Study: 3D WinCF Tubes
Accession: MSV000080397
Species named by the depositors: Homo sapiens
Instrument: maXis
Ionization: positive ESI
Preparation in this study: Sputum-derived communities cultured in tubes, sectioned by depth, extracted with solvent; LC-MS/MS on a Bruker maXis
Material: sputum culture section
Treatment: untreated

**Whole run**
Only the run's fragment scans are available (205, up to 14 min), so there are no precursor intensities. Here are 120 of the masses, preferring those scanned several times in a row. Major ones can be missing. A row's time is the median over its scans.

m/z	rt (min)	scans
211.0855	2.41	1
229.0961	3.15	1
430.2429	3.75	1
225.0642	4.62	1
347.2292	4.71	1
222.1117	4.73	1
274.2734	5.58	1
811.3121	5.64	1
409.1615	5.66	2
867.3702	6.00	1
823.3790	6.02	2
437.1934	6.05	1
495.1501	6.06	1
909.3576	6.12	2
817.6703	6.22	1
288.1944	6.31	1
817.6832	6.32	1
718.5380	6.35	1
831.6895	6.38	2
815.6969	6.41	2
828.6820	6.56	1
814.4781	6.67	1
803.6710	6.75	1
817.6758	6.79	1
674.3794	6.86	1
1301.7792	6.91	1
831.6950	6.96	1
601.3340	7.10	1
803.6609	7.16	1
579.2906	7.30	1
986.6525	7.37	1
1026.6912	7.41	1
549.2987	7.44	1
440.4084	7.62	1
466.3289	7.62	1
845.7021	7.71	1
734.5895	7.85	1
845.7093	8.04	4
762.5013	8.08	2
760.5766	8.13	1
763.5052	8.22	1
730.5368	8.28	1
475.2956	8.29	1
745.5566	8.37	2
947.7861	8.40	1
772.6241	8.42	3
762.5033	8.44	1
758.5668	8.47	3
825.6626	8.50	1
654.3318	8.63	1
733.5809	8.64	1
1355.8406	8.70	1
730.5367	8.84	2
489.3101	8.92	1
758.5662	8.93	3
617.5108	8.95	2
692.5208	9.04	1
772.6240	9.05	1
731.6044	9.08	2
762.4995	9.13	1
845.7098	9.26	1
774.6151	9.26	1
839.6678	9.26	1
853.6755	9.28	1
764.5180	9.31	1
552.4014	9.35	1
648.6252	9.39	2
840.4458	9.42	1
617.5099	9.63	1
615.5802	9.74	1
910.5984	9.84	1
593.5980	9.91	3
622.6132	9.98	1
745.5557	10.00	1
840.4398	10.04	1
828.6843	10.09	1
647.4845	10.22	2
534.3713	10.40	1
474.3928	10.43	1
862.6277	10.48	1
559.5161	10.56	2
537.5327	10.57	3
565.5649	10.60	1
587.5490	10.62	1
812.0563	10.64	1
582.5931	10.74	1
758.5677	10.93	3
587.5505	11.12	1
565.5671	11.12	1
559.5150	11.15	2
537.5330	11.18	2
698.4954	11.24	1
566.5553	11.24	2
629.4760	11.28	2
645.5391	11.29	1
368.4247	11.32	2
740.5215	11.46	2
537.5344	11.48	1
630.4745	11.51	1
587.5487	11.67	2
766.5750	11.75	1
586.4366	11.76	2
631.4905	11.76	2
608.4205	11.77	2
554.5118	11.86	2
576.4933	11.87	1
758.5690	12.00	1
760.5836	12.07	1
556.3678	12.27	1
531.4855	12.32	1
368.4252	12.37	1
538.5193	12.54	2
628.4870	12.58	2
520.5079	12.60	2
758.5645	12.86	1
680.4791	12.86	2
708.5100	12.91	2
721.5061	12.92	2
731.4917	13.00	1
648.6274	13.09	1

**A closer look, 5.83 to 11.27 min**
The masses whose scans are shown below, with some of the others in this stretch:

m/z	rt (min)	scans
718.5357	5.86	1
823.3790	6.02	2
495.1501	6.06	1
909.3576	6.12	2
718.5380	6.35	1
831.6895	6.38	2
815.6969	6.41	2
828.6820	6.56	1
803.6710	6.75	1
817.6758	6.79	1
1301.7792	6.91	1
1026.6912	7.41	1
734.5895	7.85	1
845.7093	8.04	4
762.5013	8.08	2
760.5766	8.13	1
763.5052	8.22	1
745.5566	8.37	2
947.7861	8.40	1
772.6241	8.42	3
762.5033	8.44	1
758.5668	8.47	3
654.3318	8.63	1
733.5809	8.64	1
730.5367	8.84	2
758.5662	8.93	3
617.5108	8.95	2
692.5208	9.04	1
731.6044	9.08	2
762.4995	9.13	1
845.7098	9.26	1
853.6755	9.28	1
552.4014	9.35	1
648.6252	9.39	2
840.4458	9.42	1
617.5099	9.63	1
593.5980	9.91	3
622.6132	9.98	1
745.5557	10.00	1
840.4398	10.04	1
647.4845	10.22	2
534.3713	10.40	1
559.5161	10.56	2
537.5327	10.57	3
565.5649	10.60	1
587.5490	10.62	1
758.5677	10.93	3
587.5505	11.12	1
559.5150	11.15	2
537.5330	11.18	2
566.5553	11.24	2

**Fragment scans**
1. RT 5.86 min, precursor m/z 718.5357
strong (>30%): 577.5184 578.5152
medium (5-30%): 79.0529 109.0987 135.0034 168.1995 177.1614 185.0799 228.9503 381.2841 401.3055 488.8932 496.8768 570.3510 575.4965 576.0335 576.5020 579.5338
phosphatidylethanolamine; PE 34:1; C39H76NO8P; [M+H]+.
Assigned peaks: m/z 79.0529 C6H7+ | m/z 185.0799 C9H13O4+ | m/z 577.5184 C37H69O4+ | m/z 578.5152 C36H68NO4+ | m/z 579.5338 C37H71O4+

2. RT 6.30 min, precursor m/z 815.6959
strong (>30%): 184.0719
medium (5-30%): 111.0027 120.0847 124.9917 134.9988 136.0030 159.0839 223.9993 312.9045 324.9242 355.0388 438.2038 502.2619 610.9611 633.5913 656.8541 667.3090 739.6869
Lipid: SM 42:1;O2 (C47H95N2O6P, [M+H]+).

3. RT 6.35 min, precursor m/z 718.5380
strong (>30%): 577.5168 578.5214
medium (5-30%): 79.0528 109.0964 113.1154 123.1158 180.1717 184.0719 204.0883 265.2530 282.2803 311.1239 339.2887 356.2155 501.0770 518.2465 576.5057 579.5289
Composition C39H77NO8P+; not identified further.
Assigned peaks: m/z 79.0528 C6H7+ | m/z 123.1158 C9H15+ | m/z 265.2530 C18H33O+ | m/z 282.2803 C18H36NO+ | m/z 311.1239 C12H24O7P+ | m/z 339.2887 C21H39O3+ | m/z 576.5057 C33H71NO4P+ | m/z 577.5168 C37H69O4+

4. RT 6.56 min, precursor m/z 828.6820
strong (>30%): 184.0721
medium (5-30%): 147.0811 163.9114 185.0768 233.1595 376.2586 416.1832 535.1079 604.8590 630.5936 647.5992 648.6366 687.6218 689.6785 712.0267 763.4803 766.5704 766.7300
Lipid: PC O-40:2 (C48H94NO7P, [M+H]+).
Assigned peaks: m/z 147.0811 C10H11O+ | m/z 376.2586 C19H39NO4P+ | m/z 647.5992 C42H79O4+ | m/z 648.6366 C46H82N+ | m/z 689.6785 C46H89O3+

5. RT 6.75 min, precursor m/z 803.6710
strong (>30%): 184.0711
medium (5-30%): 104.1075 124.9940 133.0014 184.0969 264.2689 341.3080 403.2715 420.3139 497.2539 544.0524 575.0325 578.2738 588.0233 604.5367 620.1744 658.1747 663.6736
A weak lead: SM 40:1;O3, C45H91N2O7P, [M+H]+. This scan alone may not settle the call.
Assigned peaks: m/z 104.1075 C5H14NO+ | m/z 184.0969 C9H14NO3+ | m/z 264.2689 C18H34N+ | m/z 663.6736 C43H87N2O2+

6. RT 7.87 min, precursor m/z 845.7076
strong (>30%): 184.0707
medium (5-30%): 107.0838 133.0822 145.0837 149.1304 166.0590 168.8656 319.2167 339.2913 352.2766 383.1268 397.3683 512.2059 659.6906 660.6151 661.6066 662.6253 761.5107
Tentative composition C48H98N2O7P+.

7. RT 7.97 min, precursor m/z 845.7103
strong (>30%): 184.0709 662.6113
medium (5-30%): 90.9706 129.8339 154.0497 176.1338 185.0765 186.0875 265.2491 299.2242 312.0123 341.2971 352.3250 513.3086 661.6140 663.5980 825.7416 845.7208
A weak lead: PC O-40:2, C48H94NO7P, [M+NH4]+.
Assigned peaks: m/z 154.0497 C7H8NO3+ | m/z 186.0875 C5H17NO4P+ | m/z 661.6140 C43H81O4+

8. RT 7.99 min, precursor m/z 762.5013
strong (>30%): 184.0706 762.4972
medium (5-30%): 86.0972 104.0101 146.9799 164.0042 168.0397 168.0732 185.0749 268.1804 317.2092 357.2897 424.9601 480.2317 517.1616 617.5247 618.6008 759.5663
Tentative composition C41H74NNaO8P+. Another ion of the same compound would help confirm this.
Assigned peaks: m/z 86.0972 C5H12N+ | m/z 104.0101 C4H3NNaO+ | m/z 762.4972 C41H74NNaO8P+ precursor

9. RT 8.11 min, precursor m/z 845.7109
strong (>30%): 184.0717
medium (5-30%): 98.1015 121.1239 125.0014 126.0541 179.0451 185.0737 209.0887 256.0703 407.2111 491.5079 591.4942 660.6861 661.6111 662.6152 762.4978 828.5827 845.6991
C48H98N2O7P+; most likely C48H94NO7P as [M+NH4]+. No structure assigned.
Assigned peaks: m/z 126.0541 C6H8NO2+ | m/z 662.6152 C39H85NO4P+ | m/z 845.6991 C48H98N2O7P+ precursor

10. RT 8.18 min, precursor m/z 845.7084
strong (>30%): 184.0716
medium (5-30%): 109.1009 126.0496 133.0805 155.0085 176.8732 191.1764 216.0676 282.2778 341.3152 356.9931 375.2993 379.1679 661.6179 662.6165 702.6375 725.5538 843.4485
Probably SM 43:1;O3, C48H97N2O7P, as [M+H]+.
Assigned peaks: m/z 109.1009 C8H13+ | m/z 191.1764 C9H23N2O2+ | m/z 282.2778 C18H36NO+ | m/z 341.3152 C20H41N2O2+ | m/z 702.6375 C45H84NO4+

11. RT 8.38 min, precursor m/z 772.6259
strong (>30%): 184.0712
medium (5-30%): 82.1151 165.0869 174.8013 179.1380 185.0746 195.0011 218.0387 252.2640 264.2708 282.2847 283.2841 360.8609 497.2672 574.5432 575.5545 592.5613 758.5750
Tentative composition C44H87NO7P+. This scan alone may not settle the call.

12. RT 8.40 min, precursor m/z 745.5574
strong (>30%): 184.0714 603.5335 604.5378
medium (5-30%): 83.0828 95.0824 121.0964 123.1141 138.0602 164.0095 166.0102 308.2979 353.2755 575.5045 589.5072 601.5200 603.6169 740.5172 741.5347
Tentative composition C41H79NO8P+. What was isolated is the M+1 isotope of that ion.

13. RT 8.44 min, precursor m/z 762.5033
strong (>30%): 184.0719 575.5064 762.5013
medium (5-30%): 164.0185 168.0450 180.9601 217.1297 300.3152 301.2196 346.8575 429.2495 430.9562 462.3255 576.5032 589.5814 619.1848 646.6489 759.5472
Tentative composition C41H74NNaO8P+. Another ion of the same compound would help confirm this.
Assigned peaks: m/z 168.0450 C11H6NO+ | m/z 762.5013 C41H74NNaO8P+ precursor

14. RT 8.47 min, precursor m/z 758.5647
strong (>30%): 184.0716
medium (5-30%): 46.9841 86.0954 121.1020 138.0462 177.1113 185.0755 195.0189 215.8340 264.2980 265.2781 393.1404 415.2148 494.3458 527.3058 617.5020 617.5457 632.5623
Tentative composition C42H81NO8P+.
Assigned peaks: m/z 86.0954 C5H12N+ | m/z 121.1020 C9H13+ | m/z 195.0189 C9H8O3P+ | m/z 617.5457 C40H73O4+ | m/z 632.5623 C40H74NO4+

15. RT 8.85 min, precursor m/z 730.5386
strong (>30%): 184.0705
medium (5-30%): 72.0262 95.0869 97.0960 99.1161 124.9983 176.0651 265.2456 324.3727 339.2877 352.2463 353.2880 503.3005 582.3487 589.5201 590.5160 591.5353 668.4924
Tentative composition C40H77NO8P+. This scan alone may not settle the call.

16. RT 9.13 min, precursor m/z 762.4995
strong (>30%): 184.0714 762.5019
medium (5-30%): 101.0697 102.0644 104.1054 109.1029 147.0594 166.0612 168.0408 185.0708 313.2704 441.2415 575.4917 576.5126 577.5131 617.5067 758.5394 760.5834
Tentative composition C41H74NNaO8P+. Another ion of the same compound would help confirm this.
Assigned peaks: m/z 104.1054 C5H14NO+ | m/z 313.2704 C19H37O3+ | m/z 762.5019 C41H74NNaO8P+ precursor

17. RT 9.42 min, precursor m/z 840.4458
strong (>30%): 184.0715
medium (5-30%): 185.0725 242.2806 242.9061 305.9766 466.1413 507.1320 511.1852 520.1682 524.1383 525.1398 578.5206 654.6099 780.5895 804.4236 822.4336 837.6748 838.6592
Mass differences fit H2O to 822.4336, 2 H2O to 804.4236. No formula scored well. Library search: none.

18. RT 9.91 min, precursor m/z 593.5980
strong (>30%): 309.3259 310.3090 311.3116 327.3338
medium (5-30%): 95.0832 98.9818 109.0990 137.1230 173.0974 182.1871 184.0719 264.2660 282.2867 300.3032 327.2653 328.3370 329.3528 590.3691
[M+H]+ of C38H76N2O2; a weak lead is CCCCCCCCCCCCCCCCCC(=O)NCCNC(=O)CCCCCCCCCCCCCCCCC or something close to it.

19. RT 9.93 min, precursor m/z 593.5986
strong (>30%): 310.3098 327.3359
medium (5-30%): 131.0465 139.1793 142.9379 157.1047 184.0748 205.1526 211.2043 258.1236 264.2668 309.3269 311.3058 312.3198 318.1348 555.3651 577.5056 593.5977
Tentative composition C38H77N2O2+.
Assigned peaks: m/z 211.2043 C14H27O+ | m/z 264.2668 C18H34N+ | m/z 309.3269 C20H41N2+ | m/z 310.3098 C20H40NO+ | m/z 311.3058 C19H39N2O+ | m/z 327.3359 C20H43N2O+ | m/z 593.5977 C38H77N2O2+ precursor
Candidates for C38H76N2O2 [M+H]+, with the chance of each: CCCCCCCCCCCCCCCCCC(=O)NCCNC(=O)CCCCCCCCCCCCCCCCC 38% | CC(C)CCCCCCCCCCCCCCC(=O)NCCNC(=O)CCCCCCCCCCCCCCC(C)C 7% | something else 55%

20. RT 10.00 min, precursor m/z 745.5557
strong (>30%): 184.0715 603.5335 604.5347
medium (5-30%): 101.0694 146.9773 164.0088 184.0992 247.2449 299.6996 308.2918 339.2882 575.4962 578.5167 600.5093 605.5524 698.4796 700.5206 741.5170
By mass alone: 101.0694 C4H9N2O+. No formula scored well. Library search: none.

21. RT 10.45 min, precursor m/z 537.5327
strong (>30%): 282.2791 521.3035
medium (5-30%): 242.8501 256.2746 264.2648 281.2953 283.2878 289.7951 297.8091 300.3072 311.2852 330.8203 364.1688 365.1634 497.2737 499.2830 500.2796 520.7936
Tentative composition C34H69N2O2+. This scan alone may not settle the call. Some main peaks are unassigned, so the spectrum may be mixed.

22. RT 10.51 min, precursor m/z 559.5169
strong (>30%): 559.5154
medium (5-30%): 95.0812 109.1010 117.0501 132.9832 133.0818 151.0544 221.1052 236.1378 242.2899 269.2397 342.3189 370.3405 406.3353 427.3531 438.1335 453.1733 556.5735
Tentative composition C34H68N2NaO2+. Another ion of the same compound would help confirm this.

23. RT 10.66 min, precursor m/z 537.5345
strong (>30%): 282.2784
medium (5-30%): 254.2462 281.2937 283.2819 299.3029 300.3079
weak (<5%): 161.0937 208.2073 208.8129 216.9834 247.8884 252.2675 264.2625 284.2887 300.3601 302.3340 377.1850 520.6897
Tentative composition C34H69N2O2+. This scan alone may not settle the call.
Assigned peaks: m/z 252.2675 C17H34N+ | m/z 254.2462 C16H32NO+ | m/z 281.2937 C18H37N2+ | m/z 282.2784 C18H36NO+ | m/z 299.3029 C18H39N2O+
Candidates for C34H68N2O2 [M+H]+, with the chance of each: N-[2-(hexadecanoylamino)ethyl]hexadecanamide, CCCCCCCCCCCCCCCC(=O)NCCNC(=O)CCCCCCCCCCCCCCC 24% | 2-hexyl-N-[2-(2-hexyldecanoylamino)ethyl]decanamide, CCCCCCCCC(CCCCCC)C(=O)NCCNC(=O)C(CCCCCC)CCCCCCCC 4% | something else 72%

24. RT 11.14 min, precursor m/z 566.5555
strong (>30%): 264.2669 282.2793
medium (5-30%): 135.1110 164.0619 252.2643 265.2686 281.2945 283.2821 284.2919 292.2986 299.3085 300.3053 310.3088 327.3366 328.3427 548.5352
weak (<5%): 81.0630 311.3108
A weak lead: Cer 36:1;O2, C36H71NO3, [M+H]+. This scan alone may not settle the call.
Assigned peaks: m/z 264.2669 C18H34N+ | m/z 282.2793 C18H36NO+ | m/z 284.2919 C18H38NO+ | m/z 292.2986 C20H38N+ | m/z 310.3088 C20H40NO+ | m/z 548.5352 C36H70NO2+ loss of H2O

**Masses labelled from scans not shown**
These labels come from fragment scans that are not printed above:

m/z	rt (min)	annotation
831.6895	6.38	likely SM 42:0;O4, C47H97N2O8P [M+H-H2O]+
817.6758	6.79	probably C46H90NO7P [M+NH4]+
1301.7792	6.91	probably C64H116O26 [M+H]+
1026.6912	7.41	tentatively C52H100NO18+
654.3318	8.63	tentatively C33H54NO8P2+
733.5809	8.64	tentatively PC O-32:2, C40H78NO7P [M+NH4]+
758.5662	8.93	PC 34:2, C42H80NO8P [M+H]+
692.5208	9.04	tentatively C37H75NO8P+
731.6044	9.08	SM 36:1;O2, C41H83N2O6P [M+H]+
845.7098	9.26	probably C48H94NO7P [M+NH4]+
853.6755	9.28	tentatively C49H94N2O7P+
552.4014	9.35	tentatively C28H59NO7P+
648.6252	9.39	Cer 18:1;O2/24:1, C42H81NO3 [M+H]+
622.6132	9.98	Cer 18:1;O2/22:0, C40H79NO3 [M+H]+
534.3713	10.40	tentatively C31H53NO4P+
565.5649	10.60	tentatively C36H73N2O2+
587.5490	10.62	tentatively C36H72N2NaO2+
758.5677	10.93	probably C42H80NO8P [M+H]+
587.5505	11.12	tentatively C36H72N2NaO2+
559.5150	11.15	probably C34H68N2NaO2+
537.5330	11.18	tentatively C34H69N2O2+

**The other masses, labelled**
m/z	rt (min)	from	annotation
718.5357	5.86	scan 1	PE 34:1, C39H76NO8P [M+H]+
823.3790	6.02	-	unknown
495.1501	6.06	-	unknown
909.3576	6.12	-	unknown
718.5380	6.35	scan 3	C39H77NO8P+
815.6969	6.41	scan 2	SM 42:1;O2, C47H95N2O6P [M+H]+
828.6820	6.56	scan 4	PC O-40:2, C48H94NO7P [M+H]+
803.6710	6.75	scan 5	tentatively SM 40:1;O3, C45H91N2O7P [M+H]+
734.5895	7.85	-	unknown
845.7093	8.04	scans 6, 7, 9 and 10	likely SM 43:1;O3, C48H97N2O7P [M+H]+
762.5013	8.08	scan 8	tentatively C41H74NNaO8P+
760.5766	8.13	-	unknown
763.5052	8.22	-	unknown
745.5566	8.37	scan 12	perhaps an isotope peak of C41H79NO8P+
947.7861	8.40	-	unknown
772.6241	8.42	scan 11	tentatively C44H87NO7P+
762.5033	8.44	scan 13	tentatively C41H74NNaO8P+
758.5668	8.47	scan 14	tentatively C42H81NO8P+
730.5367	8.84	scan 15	tentatively C40H77NO8P+
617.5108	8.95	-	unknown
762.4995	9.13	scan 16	tentatively C41H74NNaO8P+
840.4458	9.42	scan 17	unknown
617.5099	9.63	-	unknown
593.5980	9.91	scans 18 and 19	tentatively CCCCCCCCCCCCCCCCCC(=O)NCCNC(=O)CCCCCCCCCCCCCCCCC or an isomer, C38H76N2O2 [M+H]+, usually a lab contaminant
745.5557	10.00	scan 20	unknown
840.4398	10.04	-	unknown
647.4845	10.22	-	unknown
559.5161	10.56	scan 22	tentatively C34H68N2NaO2+
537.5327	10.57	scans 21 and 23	tentatively C34H69N2O2+ (the spectrum may be mixed)
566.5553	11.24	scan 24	tentatively Cer 36:1;O2, C36H71NO3 [M+H]+